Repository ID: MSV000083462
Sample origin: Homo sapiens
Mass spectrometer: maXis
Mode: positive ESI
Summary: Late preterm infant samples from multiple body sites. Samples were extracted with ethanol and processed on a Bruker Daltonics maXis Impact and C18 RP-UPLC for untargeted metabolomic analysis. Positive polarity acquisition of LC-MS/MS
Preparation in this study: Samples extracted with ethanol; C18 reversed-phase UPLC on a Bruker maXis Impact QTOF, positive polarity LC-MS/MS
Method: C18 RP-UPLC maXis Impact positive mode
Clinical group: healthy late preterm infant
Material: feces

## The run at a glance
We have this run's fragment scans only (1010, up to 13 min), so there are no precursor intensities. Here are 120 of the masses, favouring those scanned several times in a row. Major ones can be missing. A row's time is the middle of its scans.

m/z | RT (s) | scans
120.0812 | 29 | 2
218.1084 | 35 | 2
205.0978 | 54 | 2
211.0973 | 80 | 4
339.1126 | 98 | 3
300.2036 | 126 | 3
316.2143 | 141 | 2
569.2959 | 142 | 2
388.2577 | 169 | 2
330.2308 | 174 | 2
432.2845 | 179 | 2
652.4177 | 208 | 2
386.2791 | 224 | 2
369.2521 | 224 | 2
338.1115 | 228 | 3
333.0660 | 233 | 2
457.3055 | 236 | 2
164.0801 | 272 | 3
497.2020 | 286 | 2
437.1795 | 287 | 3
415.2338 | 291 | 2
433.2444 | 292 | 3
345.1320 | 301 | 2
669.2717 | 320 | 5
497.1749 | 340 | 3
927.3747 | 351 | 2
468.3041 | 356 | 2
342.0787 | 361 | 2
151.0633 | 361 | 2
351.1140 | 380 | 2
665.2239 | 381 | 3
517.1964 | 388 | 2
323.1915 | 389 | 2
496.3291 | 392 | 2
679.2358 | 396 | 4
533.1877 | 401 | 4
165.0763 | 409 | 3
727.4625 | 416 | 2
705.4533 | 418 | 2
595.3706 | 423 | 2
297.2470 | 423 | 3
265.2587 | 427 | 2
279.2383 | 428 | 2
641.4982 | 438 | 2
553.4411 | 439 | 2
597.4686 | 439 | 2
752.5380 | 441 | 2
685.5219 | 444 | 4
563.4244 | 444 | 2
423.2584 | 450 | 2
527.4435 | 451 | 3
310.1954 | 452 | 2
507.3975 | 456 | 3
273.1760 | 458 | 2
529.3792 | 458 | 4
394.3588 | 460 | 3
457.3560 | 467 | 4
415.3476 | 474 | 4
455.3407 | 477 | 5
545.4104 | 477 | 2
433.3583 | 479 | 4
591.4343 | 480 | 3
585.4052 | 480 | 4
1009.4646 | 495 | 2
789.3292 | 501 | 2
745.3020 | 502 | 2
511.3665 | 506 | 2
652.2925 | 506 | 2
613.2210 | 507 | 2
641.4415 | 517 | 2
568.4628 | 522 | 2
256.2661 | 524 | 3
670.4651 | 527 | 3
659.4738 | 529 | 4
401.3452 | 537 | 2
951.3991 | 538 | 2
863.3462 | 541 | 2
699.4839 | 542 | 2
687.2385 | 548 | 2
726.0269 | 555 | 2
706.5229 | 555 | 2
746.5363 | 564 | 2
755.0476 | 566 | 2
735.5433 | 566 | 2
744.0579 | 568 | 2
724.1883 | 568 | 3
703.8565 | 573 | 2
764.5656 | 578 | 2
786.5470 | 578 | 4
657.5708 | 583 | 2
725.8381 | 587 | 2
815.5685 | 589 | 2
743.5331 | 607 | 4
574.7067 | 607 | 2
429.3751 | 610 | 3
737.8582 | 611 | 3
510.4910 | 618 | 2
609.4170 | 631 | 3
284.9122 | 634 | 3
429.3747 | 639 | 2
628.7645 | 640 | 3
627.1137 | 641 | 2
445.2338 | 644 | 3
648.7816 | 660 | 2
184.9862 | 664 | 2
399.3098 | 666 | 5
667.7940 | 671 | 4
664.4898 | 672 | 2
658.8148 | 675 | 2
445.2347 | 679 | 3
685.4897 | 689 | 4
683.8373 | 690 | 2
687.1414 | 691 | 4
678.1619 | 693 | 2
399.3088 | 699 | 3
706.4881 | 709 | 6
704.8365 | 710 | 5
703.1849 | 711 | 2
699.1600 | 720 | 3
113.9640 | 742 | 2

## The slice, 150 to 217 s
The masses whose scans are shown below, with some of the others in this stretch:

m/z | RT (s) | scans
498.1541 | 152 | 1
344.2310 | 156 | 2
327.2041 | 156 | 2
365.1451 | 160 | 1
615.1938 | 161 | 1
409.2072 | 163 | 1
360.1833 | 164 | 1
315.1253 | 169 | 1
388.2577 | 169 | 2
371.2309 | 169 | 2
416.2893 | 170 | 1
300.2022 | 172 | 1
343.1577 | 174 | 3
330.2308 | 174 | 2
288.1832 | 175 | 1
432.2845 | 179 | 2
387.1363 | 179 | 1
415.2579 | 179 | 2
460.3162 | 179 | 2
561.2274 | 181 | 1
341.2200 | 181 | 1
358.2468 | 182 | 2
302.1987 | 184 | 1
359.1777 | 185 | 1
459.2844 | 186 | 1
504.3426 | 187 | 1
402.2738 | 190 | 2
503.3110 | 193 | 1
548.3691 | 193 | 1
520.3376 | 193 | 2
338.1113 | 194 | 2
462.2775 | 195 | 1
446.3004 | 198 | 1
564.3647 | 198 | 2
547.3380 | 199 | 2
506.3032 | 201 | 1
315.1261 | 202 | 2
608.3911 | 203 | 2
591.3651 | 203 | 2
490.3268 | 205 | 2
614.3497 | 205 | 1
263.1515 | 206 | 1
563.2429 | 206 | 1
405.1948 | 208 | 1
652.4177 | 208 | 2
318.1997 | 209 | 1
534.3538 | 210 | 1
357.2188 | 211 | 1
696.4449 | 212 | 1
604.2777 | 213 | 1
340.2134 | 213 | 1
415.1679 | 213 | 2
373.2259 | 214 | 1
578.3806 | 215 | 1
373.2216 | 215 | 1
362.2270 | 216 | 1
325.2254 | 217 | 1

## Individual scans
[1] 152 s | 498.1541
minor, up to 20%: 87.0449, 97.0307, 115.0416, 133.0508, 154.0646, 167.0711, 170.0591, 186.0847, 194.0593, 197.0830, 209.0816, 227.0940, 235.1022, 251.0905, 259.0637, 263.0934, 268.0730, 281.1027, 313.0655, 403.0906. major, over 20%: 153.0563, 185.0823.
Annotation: Best ion formula, uncertain: C19H29N3NaO9S+. Another ion of the same compound would help confirm this. Confidence 0.81.
Annotated peaks: 197.0830: C10H13O4+ | 185.0823: C9H13O4+ | 153.0563: C8H9O3+

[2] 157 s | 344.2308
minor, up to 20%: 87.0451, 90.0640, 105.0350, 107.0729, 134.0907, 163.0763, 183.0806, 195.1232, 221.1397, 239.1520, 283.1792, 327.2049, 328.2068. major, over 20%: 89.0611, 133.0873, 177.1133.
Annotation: [M+NH4]+ of C14H30O8, probably heptaethylene glycol, OCCOCCOCCOCCOCCOCCOCCO. A better scan would help confirm this. Confidence 0.79.
Annotated peaks: 327.2049: C14H31O8+ (loss of NH3) | 283.1792: C12H27O7+ from *OCCOCCOCCOCCOCCOCCO | 177.1133: C8H17O4+ from *CCOCCOCCOCCO | 163.0763: C10H11O2+ | 133.0873: C6H13O3+ from *CCOCCOCCO | 105.0350: C7H5O+ | 89.0611: C4H9O2+ from *CCOCCO
Ranked candidates for C14H30O8 [M+NH4]+: heptaethylene glycol, OCCOCCOCCOCCOCCOCCOCCO (79%) | other (21%)

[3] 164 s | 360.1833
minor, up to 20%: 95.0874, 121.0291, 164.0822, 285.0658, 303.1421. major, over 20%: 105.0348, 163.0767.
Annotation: Tentatively Di(propylene glycol) dibenzoate, CC(COCC(C)OC(=O)c1ccccc1)OC(=O)c1ccccc1 (C20H22O5, [M+NH4]+). Confidence 0.62. Class: Benzene and substituted derivatives.
Annotated peaks: 163.0767: C10H11O2+ | 121.0291: C7H5O2+ | 105.0348: C7H5O+ | 95.0874: C7H11+
Ranked candidates for C20H22O5 [M+NH4]+: Di(propylene glycol) dibenzoate, CC(COCC(C)OC(=O)c1ccccc1)OC(=O)c1ccccc1 (62%) | 2-(2-benzoyloxypropoxy)propyl benzoate, CC(COC(=O)c1ccccc1)OCC(C)OC(=O)c1ccccc1 (14%) | 2-(1-benzoyloxypropan-2-yloxy)propyl benzoate, CC(COC(=O)c1ccccc1)OC(C)COC(=O)c1ccccc1 (6%) | 3-(3-benzoyloxypropoxy)propyl benzoate, O=C(OCCCOCCCOC(=O)c1ccccc1)c1ccccc1 (4%) | other (14%)

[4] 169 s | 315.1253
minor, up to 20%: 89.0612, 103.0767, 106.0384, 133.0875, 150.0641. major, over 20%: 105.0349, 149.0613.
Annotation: Likely Diethylene glycol dibenzoate, O=C(OCCOCCOC(=O)c1ccccc1)c1ccccc1 or a close isomer (C18H18O5, [M+H]+). Confidence 0.89.
Annotated peaks: 149.0613: C9H9O2+ | 105.0349: C7H5O+ | 103.0767: C5H11O2+
Ranked candidates for C18H18O5 [M+H]+: Diethylene glycol dibenzoate, O=C(OCCOCCOC(=O)c1ccccc1)c1ccccc1 (48%) | other (52%)

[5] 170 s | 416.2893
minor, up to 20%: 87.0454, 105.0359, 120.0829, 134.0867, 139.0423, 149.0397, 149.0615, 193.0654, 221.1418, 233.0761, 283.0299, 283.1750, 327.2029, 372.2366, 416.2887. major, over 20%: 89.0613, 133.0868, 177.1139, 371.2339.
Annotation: Ion C18H42NO9+, likely [M+NH4]+ of C18H38O9; structure open. Confidence 0.82.
Annotated peaks: 416.2887: C18H42NO9+ (precursor) | 371.2339: C16H35O9+ (loss of C2H7N) | 327.2029: C14H31O8+ (loss of C4H11NO) | 283.1750: C12H27O7+ | 177.1139: C8H17O4+ | 149.0615: C9H9O2+ | 133.0868: C6H13O3+ | 105.0359: C7H5O+ | 89.0613: C4H9O2+ | 87.0454: C4H7O2+
Ranked candidates for C18H38O9 [M+NH4]+: 3,6,9,12,15,18,21,24-octaoxahexacosan-1-ol, CCOCCOCCOCCOCCOCCOCCOCCOCCO (41%) | other (59%)

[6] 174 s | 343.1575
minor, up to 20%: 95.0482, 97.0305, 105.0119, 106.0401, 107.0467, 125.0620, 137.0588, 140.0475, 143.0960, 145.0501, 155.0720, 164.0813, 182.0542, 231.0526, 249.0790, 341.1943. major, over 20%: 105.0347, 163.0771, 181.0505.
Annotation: Tentatively Di(propylene glycol) dibenzoate, CC(COCC(C)OC(=O)c1ccccc1)OC(=O)c1ccccc1 (C20H22O5, [M+H]+). Confidence 0.59. Class: Benzene and substituted derivatives.
Annotated peaks: 181.0505: C9H9O4+ | 163.0771: C10H11O2+ | 105.0347: C7H5O+
Ranked candidates for C20H22O5 [M+H]+: Di(propylene glycol) dibenzoate, CC(COCC(C)OC(=O)c1ccccc1)OC(=O)c1ccccc1 (59%) | 2-(2-benzoyloxypropoxy)propyl benzoate, CC(COC(=O)c1ccccc1)OCC(C)OC(=O)c1ccccc1 (11%) | 3-(3-benzoyloxypropoxy)propyl benzoate, O=C(OCCCOCCCOC(=O)c1ccccc1)c1ccccc1 (10%) | 2-(1-benzoyloxypropan-2-yloxy)propyl benzoate, CC(COC(=O)c1ccccc1)OC(C)COC(=O)c1ccccc1 (9%) | other (11%)

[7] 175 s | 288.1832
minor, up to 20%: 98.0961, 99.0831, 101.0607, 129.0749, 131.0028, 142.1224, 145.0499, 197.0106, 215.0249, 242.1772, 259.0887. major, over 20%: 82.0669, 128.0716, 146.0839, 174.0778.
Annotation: Best ion formula, uncertain: C14H26NO5+. A better scan would help confirm this. Confidence 0.85.
Annotated peaks: 242.1772: C13H24NO3+ (loss of CH2O2) | 174.0778: C7H12NO4+ | 146.0839: C6H12NO3+ | 145.0499: C6H9O4+ | 142.1224: C8H16NO+ | 128.0716: C6H10NO2+ | 101.0607: C5H9O2+ | 98.0961: C6H12N+ | 82.0669: C5H8N+

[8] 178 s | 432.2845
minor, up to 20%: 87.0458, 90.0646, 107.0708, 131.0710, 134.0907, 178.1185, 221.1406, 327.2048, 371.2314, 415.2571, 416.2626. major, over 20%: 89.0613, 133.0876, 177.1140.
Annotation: [M+NH4]+ of C18H38O10, probably Nonaethylene glycol, OCCOCCOCCOCCOCCOCCOCCOCCOCCO. Confidence 0.88. Class: Organooxygen compounds.
Annotated peaks: 415.2571: C18H39O10+ (loss of NH3) | 221.1406: C10H21O5+ from *CCOCCOCCOCCOCCO | 177.1140: C8H17O4+ from *CCOCCOCCOCCO | 133.0876: C6H13O3+ from *CCOCCOCCO | 89.0613: C4H9O2+ from *CCOCCO | 87.0458: C4H7O2+
Ranked candidates for C18H38O10 [M+NH4]+: Nonaethylene glycol, OCCOCCOCCOCCOCCOCCOCCOCCOCCO (88%) | other (12%)

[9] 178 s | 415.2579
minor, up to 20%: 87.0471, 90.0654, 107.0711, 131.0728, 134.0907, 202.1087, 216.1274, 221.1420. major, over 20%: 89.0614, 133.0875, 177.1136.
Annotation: Elutes with scan 8, and together they fit one molecule, C18H38O10, as [M+NH4]+ there and [M+H]+ here. Nonaethylene glycol, OCCOCCOCCOCCOCCOCCOCCOCCOCCO; C18H38O10, [M+H]+. No standard was run. Confidence 0.96. Class: Organooxygen compounds.
Annotated peaks: 177.1136: C8H17O4+ from *CCOCCOCCOCCO | 133.0875: C6H13O3+ from *CCOCCOCCO | 107.0711: C4H11O3+ from *OCCOCCO | 89.0614: C4H9O2+ from *CCOCCO
Ranked candidates for C18H38O10 [M+H]+: Nonaethylene glycol, OCCOCCOCCOCCOCCOCCOCCOCCOCCO (96%) | other (4%)

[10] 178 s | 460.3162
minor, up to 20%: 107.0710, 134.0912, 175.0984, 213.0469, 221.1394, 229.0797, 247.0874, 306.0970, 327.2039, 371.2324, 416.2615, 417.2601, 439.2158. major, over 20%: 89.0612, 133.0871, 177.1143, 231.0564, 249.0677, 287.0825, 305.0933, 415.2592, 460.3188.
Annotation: Ion C20H46NO10+, likely [M+NH4]+ of C20H42O10; structure open. Confidence 0.79. Class: Organooxygen compounds. A better scan would help confirm this.
Annotated peaks: 460.3188: C20H46NO10+ (precursor) | 415.2592: C18H39O10+ (loss of C2H7N) | 327.2039: C14H31O8+ | 221.1394: C10H21O5+ | 177.1143: C8H17O4+ | 175.0984: C8H15O4+ | 133.0871: C6H13O3+ | 89.0612: C4H9O2+
Ranked candidates for C20H42O10 [M+NH4]+: PEG-10EO, CCOCCOCCOCCOCCOCCOCCOCCOCCOCCO (39%) | other (61%)

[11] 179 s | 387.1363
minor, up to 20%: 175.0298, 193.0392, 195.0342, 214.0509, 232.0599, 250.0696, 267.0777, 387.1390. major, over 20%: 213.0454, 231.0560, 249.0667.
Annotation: Likely metal adduct ion. Confidence 0.60.

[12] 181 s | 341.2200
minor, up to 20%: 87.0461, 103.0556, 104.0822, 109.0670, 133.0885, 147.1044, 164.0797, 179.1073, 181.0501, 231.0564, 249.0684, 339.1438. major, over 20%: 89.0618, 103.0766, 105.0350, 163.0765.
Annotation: Best ion formula, uncertain: C15H33O8+. Another ion of the same compound would help confirm this. Confidence 0.83.
Annotated peaks: 163.0765: C10H11O2+ | 133.0885: C6H13O3+ | 105.0350: C7H5O+ | 103.0766: C5H11O2+ | 89.0618: C4H9O2+ | 87.0461: C4H7O2+

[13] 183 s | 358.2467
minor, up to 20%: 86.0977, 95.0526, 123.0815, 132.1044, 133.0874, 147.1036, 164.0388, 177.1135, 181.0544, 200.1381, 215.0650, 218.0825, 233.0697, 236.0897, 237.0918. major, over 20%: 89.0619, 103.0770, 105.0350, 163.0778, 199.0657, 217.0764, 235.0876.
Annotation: The ion is C15H36NO8+. A better scan would help confirm this. Confidence 0.96.
Annotated peaks: 177.1135: C8H17O4+ | 163.0778: C10H11O2+ | 147.1036: C7H15O3+ | 133.0874: C6H13O3+ | 123.0815: C8H11O+ | 105.0350: C7H5O+ | 103.0770: C5H11O2+ | 89.0619: C4H9O2+

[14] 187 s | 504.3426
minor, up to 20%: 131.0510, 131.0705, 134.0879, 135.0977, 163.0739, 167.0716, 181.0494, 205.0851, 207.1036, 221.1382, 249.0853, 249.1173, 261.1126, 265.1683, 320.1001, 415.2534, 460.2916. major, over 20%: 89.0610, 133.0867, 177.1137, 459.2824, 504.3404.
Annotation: Tentatively CCOCCOCCOCCOCCOCCOCCOCCOCCOCCOCCO (C22H46O11, [M+NH4]+). Confidence 0.55. Class: Organooxygen compounds. A better scan would help confirm this.
Annotated peaks: 504.3404: C22H50NO11+ (precursor) | 459.2824: C20H43O11+ (loss of C2H7N) | 415.2534: C18H39O10+ (loss of C4H11NO) | 221.1382: C10H21O5+ | 207.1036: C12H15O3+ | 205.0851: C12H13O3+ | 181.0494: C9H9O4+ | 177.1137: C8H17O4+ | 167.0716: C9H11O3+ | 133.0867: C6H13O3+ | 131.0705: C6H11O3+ | 131.0510: C9H7O+ | 89.0610: C4H9O2+
Ranked candidates for C22H46O11 [M+NH4]+: CCOCCOCCOCCOCCOCCOCCOCCOCCOCCOCCO (55%) | OCCOCCOCCOCCOCCCCOCCOCCOCCOCCOCCO (3%) | other (42%)

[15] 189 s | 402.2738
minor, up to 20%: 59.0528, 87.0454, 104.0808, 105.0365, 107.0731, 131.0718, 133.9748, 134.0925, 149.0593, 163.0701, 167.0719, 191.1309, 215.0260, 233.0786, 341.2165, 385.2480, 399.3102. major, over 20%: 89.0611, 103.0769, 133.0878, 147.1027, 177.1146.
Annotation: [M+NH4]+ of C17H36O9, probably COCCOCCOCCOCCOCCOCCOCCOCCO. Confidence 0.76. Class: Organooxygen compounds.
Annotated peaks: 385.2480: C17H37O9+ (loss of NH3) | 177.1146: C8H17O4+ | 167.0719: C9H11O3+ | 147.1027: C7H15O3+ from *CCOCCOCCOC | 133.0878: C6H13O3+ | 103.0769: C5H11O2+ from *CCOCCOC | 89.0611: C4H9O2+
Ranked candidates for C17H36O9 [M+NH4]+: COCCOCCOCCOCCOCCOCCOCCOCCO (76%) | other (24%)

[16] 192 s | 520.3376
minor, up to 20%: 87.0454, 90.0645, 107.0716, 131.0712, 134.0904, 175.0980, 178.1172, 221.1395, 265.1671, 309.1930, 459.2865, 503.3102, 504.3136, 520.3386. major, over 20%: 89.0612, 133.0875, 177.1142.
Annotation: [M+NH4]+ of C22H46O12, probably undecaethylene glycol, OCCOCCOCCOCCOCCOCCOCCOCCOCCOCCOCCO. Confidence 0.85.
Annotated peaks: 520.3386: C22H50NO12+ (precursor) | 503.3102: C22H47O12+ (loss of NH3) | 221.1395: C10H21O5+ from *CCOCCOCCOCCOCCO | 177.1142: C8H17O4+ from *CCOCCOCCOCCO | 133.0875: C6H13O3+ from *CCOCCOCCO | 89.0612: C4H9O2+ from *CCOCCO | 87.0454: C4H7O2+
Ranked candidates for C22H46O12 [M+NH4]+: undecaethylene glycol, OCCOCCOCCOCCOCCOCCOCCOCCOCCOCCOCCO (85%) | other (15%)

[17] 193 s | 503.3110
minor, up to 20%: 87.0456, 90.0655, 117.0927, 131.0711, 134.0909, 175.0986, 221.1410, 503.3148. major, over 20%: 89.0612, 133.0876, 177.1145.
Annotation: Appears at about the same time as scan 16, and together they fit one molecule, C22H46O12, as [M+NH4]+ there and [M+H]+ here. undecaethylene glycol, OCCOCCOCCOCCOCCOCCOCCOCCOCCOCCOCCO; C22H46O12, [M+H]+. No standard was run. Confidence 0.96. Class: Organooxygen compounds.
Annotated peaks: 503.3148: C22H47O12+ (precursor) | 177.1145: C8H17O4+ from *CCOCCOCCOCCO | 133.0876: C6H13O3+ from *CCOCCOCCO | 89.0612: C4H9O2+ from *CCOCCO | 87.0456: C4H7O2+
Ranked candidates for C22H46O12 [M+H]+: undecaethylene glycol, OCCOCCOCCOCCOCCOCCOCCOCCOCCOCCOCCO (96%) | other (4%)

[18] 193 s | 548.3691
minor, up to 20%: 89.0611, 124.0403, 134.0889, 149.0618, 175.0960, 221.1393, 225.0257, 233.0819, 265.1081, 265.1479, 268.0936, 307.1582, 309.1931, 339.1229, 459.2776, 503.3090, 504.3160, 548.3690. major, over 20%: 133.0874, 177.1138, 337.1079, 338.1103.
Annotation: Best ion formula, uncertain: C24H54NO12+. A better scan would help confirm this. Much of the strong signal is not assigned to this ion.

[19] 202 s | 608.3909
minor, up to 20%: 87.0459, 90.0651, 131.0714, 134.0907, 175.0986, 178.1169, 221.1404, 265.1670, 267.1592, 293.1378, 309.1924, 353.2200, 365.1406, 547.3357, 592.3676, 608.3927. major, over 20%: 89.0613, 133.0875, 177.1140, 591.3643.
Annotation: Best ion formula, uncertain: C26H58NO14+. A better scan would help confirm this. Confidence 0.55.
Annotated peaks: 608.3927: C26H58NO14+ (precursor) | 591.3643: C26H55O14+ (loss of NH3) | 267.1592: C15H23O4+ | 265.1670: C12H25O6+ | 221.1404: C10H21O5+ | 177.1140: C8H17O4+ | 175.0986: C8H15O4+ | 133.0875: C6H13O3+ | 131.0714: C6H11O3+ | 89.0613: C4H9O2+
Ranked candidates for C26H54O14 [M+NH4]+: HO-PEG13-OH, OCCOCCOCCOCCOCCOCCOCCOCCOCCOCCOCCOCCOCCO (33%) | other (67%)

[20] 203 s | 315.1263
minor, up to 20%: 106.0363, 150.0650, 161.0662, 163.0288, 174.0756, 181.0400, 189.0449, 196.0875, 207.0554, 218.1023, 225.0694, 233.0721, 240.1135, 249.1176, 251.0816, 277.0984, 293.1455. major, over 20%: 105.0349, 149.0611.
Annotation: Likely Diethylene glycol dibenzoate, O=C(OCCOCCOC(=O)c1ccccc1)c1ccccc1 or a close isomer (C18H18O5, [M+H]+). Confidence 0.85.
Annotated peaks: 149.0611: C9H9O2+ | 105.0349: C7H5O+
Ranked candidates for C18H18O5 [M+H]+: Diethylene glycol dibenzoate, O=C(OCCOCCOC(=O)c1ccccc1)c1ccccc1 (46%) | other (54%)

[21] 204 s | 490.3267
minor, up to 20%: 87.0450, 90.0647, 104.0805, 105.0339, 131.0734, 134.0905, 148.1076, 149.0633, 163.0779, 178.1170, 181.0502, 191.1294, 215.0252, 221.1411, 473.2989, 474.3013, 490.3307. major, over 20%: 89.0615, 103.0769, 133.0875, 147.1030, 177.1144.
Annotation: [M+NH4]+ of C21H44O11, probably COCCOCCOCCOCCOCCOCCOCCOCCOCCOCCO. Confidence 0.74. Class: Organooxygen compounds.
Annotated peaks: 490.3307: C21H48NO11+ (precursor) | 473.2989: C21H45O11+ (loss of NH3) | 221.1411: C10H21O5+ | 191.1294: C9H19O4+ from *CCOCCOCCOCCOC | 177.1144: C8H17O4+ | 147.1030: C7H15O3+ from *CCOCCOCCOC | 133.0875: C6H13O3+ | 103.0769: C5H11O2+ from *CCOCCOC | 89.0615: C4H9O2+ | 87.0450: C4H7O2+
Ranked candidates for C21H44O11 [M+NH4]+: COCCOCCOCCOCCOCCOCCOCCOCCOCCOCCO (74%) | other (26%)

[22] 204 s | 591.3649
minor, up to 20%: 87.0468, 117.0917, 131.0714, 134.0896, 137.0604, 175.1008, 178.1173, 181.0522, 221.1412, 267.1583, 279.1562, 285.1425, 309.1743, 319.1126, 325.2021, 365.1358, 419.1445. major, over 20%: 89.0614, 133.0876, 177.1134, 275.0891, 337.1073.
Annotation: Tentatively HO-PEG13-OH, OCCOCCOCCOCCOCCOCCOCCOCCOCCOCCOCCOCCOCCO (C26H54O14, [M+H]+). A better scan would help confirm this. Confidence 0.69.
Annotated peaks: 325.2021: C18H29O5+ | 309.1743: C17H25O5+ | 267.1583: C15H23O4+ | 221.1412: C10H21O5+ | 181.0522: C9H9O4+ | 177.1134: C8H17O4+ | 137.0604: C8H9O2+ | 133.0876: C6H13O3+ | 131.0714: C6H11O3+ | 117.0917: C6H13O2+ | 89.0614: C4H9O2+
Ranked candidates for C26H54O14 [M+H]+: HO-PEG13-OH, OCCOCCOCCOCCOCCOCCOCCOCCOCCOCCOCCOCCOCCO (69%) | other (31%)

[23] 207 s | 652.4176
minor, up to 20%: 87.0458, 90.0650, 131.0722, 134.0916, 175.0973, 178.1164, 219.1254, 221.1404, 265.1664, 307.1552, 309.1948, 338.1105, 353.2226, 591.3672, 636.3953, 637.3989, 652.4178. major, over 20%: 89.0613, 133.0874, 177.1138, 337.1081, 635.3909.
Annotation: The ion is C28H62NO15+. Confidence 0.98. Class: Organooxygen compounds.
Annotated peaks: 652.4178: C28H62NO15+ (precursor) | 635.3909: C28H59O15+ (loss of NH3) | 265.1664: C12H25O6+ | 221.1404: C10H21O5+ | 177.1138: C8H17O4+ | 175.0973: C8H15O4+ | 133.0874: C6H13O3+ | 131.0722: C6H11O3+ | 89.0613: C4H9O2+ | 87.0458: C4H7O2+

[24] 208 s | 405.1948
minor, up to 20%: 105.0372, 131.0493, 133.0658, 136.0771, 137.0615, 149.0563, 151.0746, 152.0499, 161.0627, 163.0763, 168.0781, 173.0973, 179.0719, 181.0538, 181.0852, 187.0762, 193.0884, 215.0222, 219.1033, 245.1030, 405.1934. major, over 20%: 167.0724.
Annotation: Ion C22H29O7+, likely [M+H]+ of C22H28O7; structure open. Confidence 0.71.
Annotated peaks: 405.1934: C22H29O7+ (precursor) | 245.1030: C11H17O6+ | 193.0884: C11H13O3+ | 187.0762: C12H11O2+ | 167.0724: C9H11O3+ | 163.0763: C10H11O2+ | 137.0615: C8H9O2+ | 131.0493: C9H7O+

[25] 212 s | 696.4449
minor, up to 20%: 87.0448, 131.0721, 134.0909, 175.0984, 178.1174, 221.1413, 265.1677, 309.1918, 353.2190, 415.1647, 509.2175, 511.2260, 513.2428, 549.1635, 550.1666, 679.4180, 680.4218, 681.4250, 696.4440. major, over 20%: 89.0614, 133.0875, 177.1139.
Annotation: Tentatively HO-PEG15-OH, OCCOCCOCCOCCOCCOCCOCCOCCOCCOCCOCCOCCOCCOCCOCCO (C30H62O16, [M+NH4]+). A better scan would help confirm this. Confidence 0.66.
Annotated peaks: 696.4440: C30H66NO16+ (precursor) | 679.4180: C30H63O16+ (loss of NH3) | 511.2260: C18H39O16+ | 265.1677: C12H25O6+ | 221.1413: C10H21O5+ | 177.1139: C8H17O4+ | 175.0984: C8H15O4+ | 133.0875: C6H13O3+ | 131.0721: C6H11O3+ | 89.0614: C4H9O2+ | 87.0448: C4H7O2+
Ranked candidates for C30H62O16 [M+NH4]+: HO-PEG15-OH, OCCOCCOCCOCCOCCOCCOCCOCCOCCOCCOCCOCCOCCOCCOCCO (66%) | other (34%)

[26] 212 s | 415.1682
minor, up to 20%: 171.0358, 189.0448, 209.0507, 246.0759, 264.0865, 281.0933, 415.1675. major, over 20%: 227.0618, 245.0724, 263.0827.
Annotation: Best ion formula, uncertain: C30H23O2+. Possibly formed in the source. Much of the strong signal is not assigned to this ion.

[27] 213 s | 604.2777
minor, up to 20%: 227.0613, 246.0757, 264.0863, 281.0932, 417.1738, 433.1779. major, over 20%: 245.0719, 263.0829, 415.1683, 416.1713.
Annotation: Ion C30H39N5NaO7+, likely [M+Na]+ of C30H39N5O7; structure open. Another ion of the same compound would help confirm this. Confidence 0.75.

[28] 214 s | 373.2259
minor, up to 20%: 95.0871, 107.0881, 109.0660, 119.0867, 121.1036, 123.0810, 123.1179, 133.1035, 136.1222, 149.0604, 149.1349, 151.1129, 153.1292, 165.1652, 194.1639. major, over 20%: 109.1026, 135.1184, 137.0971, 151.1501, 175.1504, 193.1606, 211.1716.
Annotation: Tentatively CC1=C(CCC(C)OC2OC(CO)C(O)C(O)C2O)C(C)(C)CC(=O)C1 or a related isomer (C19H32O7, [M+H]+). A better scan would help confirm this. Confidence 0.55.
Annotated peaks: 211.1716: C13H23O2+ | 193.1606: C13H21O+ | 175.1504: C13H19+ | 165.1652: C12H21+ | 153.1292: C10H17O+ | 151.1501: C11H19+ | 151.1129: C10H15O+ | 149.1349: C11H17+ | 149.0604: C9H9O2+ | 137.0971: C9H13O+ | 135.1184: C10H15+ | 133.1035: C10H13+ | 123.1179: C9H15+ | 123.0810: C8H11O+ | 121.1036: C9H13+ | 119.0867: C9H11+ | 109.1026: C8H13+ | 109.0660: C7H9O+ | 95.0871: C7H11+
Ranked candidates for C19H32O7 [M+H]+: CC1=C(CCC(C)OC2OC(CO)C(O)C(O)C2O)C(C)(C)CC(=O)C1 (45%) | other (55%)

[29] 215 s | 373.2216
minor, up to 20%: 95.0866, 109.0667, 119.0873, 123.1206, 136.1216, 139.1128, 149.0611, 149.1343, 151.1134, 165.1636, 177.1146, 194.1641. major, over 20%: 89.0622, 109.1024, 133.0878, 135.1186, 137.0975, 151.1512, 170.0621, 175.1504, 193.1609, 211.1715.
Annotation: Tentatively CC1=C(CCC(C)OC2OC(CO)C(O)C(O)C2O)C(C)(C)CC(=O)C1 or a related isomer (C19H32O7, [M+H]+). A better scan would help confirm this. Confidence 0.53.
Annotated peaks: 211.1715: C13H23O2+ | 193.1609: C13H21O+ | 177.1146: C8H17O4+ | 175.1504: C13H19+ | 165.1636: C12H21+ | 151.1134: C10H15O+ | 149.1343: C11H17+ | 149.0611: C9H9O2+ | 139.1128: C9H15O+ | 137.0975: C9H13O+ | 135.1186: C10H15+ | 133.0878: C6H13O3+ | 119.0873: C9H11+ | 109.1024: C8H13+ | 109.0667: C7H9O+ | 95.0866: C7H11+
Ranked candidates for C19H32O7 [M+H]+: CC1=C(CCC(C)OC2OC(CO)C(O)C(O)C2O)C(C)(C)CC(=O)C1 (45%) | other (55%)

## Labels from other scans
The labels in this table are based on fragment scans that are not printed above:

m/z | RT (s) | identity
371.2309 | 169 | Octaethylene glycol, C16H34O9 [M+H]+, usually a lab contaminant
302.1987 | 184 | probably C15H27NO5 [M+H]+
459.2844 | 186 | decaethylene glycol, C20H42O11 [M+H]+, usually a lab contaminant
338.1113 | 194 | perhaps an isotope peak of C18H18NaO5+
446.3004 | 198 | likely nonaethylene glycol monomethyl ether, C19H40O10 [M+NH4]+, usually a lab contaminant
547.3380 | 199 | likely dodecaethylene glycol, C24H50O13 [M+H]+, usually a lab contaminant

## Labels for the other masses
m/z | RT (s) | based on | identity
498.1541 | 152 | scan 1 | tentatively C19H29N3NaO9S+
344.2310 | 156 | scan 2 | likely heptaethylene glycol, C14H30O8 [M+NH4]+, usually a lab contaminant
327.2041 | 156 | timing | probably [M+H]+ of the molecule that gives 344.2310 (likely heptaethylene glycol), usually a lab contaminant
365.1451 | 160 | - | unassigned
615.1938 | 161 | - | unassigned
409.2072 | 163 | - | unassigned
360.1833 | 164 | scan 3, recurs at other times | tentatively Di(propylene glycol) dibenzoate, C20H22O5 [M+NH4]+, usually a lab contaminant (perhaps background, or a peak's tail)
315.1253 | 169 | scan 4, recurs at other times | likely Diethylene glycol dibenzoate or an isomer, C18H18O5 [M+H]+, usually a lab contaminant (perhaps background, or a peak's tail)
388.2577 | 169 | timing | probably [M+NH4]+ of the molecule that gives 371.2309 (Octaethylene glycol), usually a lab contaminant
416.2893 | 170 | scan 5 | probably C18H38O9 [M+NH4]+
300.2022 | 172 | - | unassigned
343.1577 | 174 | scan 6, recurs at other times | tentatively Di(propylene glycol) dibenzoate, C20H22O5 [M+H]+, usually a lab contaminant (perhaps background, or a peak's tail)
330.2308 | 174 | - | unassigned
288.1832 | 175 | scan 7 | tentatively C14H26NO5+
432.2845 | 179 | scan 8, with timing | probably [M+NH4]+ of the molecule that gives 415.2579 (Nonaethylene glycol), usually a lab contaminant
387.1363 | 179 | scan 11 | probably a metal adduct ion
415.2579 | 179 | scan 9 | Nonaethylene glycol, C18H38O10 [M+H]+, usually a lab contaminant
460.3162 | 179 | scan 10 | probably C20H42O10 [M+NH4]+
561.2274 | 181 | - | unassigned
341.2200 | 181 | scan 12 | tentatively C15H33O8+
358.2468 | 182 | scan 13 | probably C15H36NO8+, in a PEG-type series, so probably a contaminant
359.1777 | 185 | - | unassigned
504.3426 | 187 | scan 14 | tentatively CCOCCOCCOCCOCCOCCOCCOCCOCCOCCOCCO, C22H46O11 [M+NH4]+, usually a lab contaminant
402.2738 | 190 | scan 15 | likely COCCOCCOCCOCCOCCOCCOCCOCCO, C17H36O9 [M+NH4]+, usually a lab contaminant
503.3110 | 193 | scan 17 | undecaethylene glycol, C22H46O12 [M+H]+, usually a lab contaminant
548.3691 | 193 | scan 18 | tentatively C24H54NO12+ (the spectrum may be mixed)
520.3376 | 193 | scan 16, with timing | probably [M+NH4]+ of the molecule that gives 503.3110 (undecaethylene glycol), usually a lab contaminant
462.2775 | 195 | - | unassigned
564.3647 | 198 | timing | probably [M+NH4]+ of the molecule that gives 547.3380 (likely dodecaethylene glycol), usually a lab contaminant
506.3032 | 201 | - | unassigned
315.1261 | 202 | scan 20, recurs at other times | likely Diethylene glycol dibenzoate or an isomer, C18H18O5 [M+H]+, usually a lab contaminant (perhaps background, or a peak's tail)
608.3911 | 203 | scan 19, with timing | probably [M+NH4]+ of the molecule that gives 591.3651 (tentatively HO-PEG13-OH), usually a lab contaminant
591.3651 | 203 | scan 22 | tentatively HO-PEG13-OH, C26H54O14 [M+H]+, usually a lab contaminant
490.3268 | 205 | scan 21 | likely COCCOCCOCCOCCOCCOCCOCCOCCOCCOCCO, C21H44O11 [M+NH4]+, usually a lab contaminant
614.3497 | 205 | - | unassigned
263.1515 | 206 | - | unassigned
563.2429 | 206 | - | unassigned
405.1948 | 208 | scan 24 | probably C22H28O7 [M+H]+
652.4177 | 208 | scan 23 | C28H62NO15+, in a PEG-type series, so probably a contaminant
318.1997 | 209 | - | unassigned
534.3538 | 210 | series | likely an ethoxylated polymer, one of a series with steps of C2H4O
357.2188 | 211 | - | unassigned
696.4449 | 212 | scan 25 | tentatively HO-PEG15-OH, C30H62O16 [M+NH4]+, usually a lab contaminant
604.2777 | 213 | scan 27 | probably C30H39N5O7 [M+Na]+
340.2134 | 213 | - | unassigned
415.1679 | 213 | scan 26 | tentatively C30H23O2+ (the spectrum may be mixed)
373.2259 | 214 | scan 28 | tentatively CC1=C(CCC(C)OC2OC(CO)C(O)C(O)C2O)C(C)(C)CC(=O)C1 or an isomer, C19H32O7 [M+H]+
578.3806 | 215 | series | likely an ethoxylated polymer, one of a series with steps of C2H4O
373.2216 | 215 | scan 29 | tentatively CC1=C(CCC(C)OC2OC(CO)C(O)C(O)C2O)C(C)(C)CC(=O)C1 or an isomer, C19H32O7 [M+H]+
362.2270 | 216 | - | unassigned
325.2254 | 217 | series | likely an ethoxylated polymer, one of a series with steps of C2H4O

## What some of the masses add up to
- At 156 s, 2 masses probably come from one molecule, likely heptaethylene glycol (C14H30O8), usually a lab contaminant: 344.2310 [M+NH4]+ and 327.2041 [M+H]+.
- At 169 s, 2 masses probably come from one molecule, Octaethylene glycol (C16H34O9), usually a lab contaminant: 371.2309 [M+H]+ and 388.2577 [M+NH4]+.
- At 179 s, 2 masses probably come from one molecule, Nonaethylene glycol (C18H38O10), usually a lab contaminant: 415.2579 [M+H]+ and 432.2845 [M+NH4]+.
- At 193 s, 2 masses probably come from one molecule, undecaethylene glycol (C22H46O12), usually a lab contaminant: 503.3110 [M+H]+ and 520.3376 [M+NH4]+.
- At 199 s, 2 masses probably come from one molecule, likely dodecaethylene glycol (C24H50O13), usually a lab contaminant: 547.3380 [M+H]+ and 564.3647 [M+NH4]+.
- At 203 s, 2 masses probably come from one molecule, tentatively HO-PEG13-OH (C26H54O14), usually a lab contaminant: 591.3651 [M+H]+ and 608.3911 [M+NH4]+.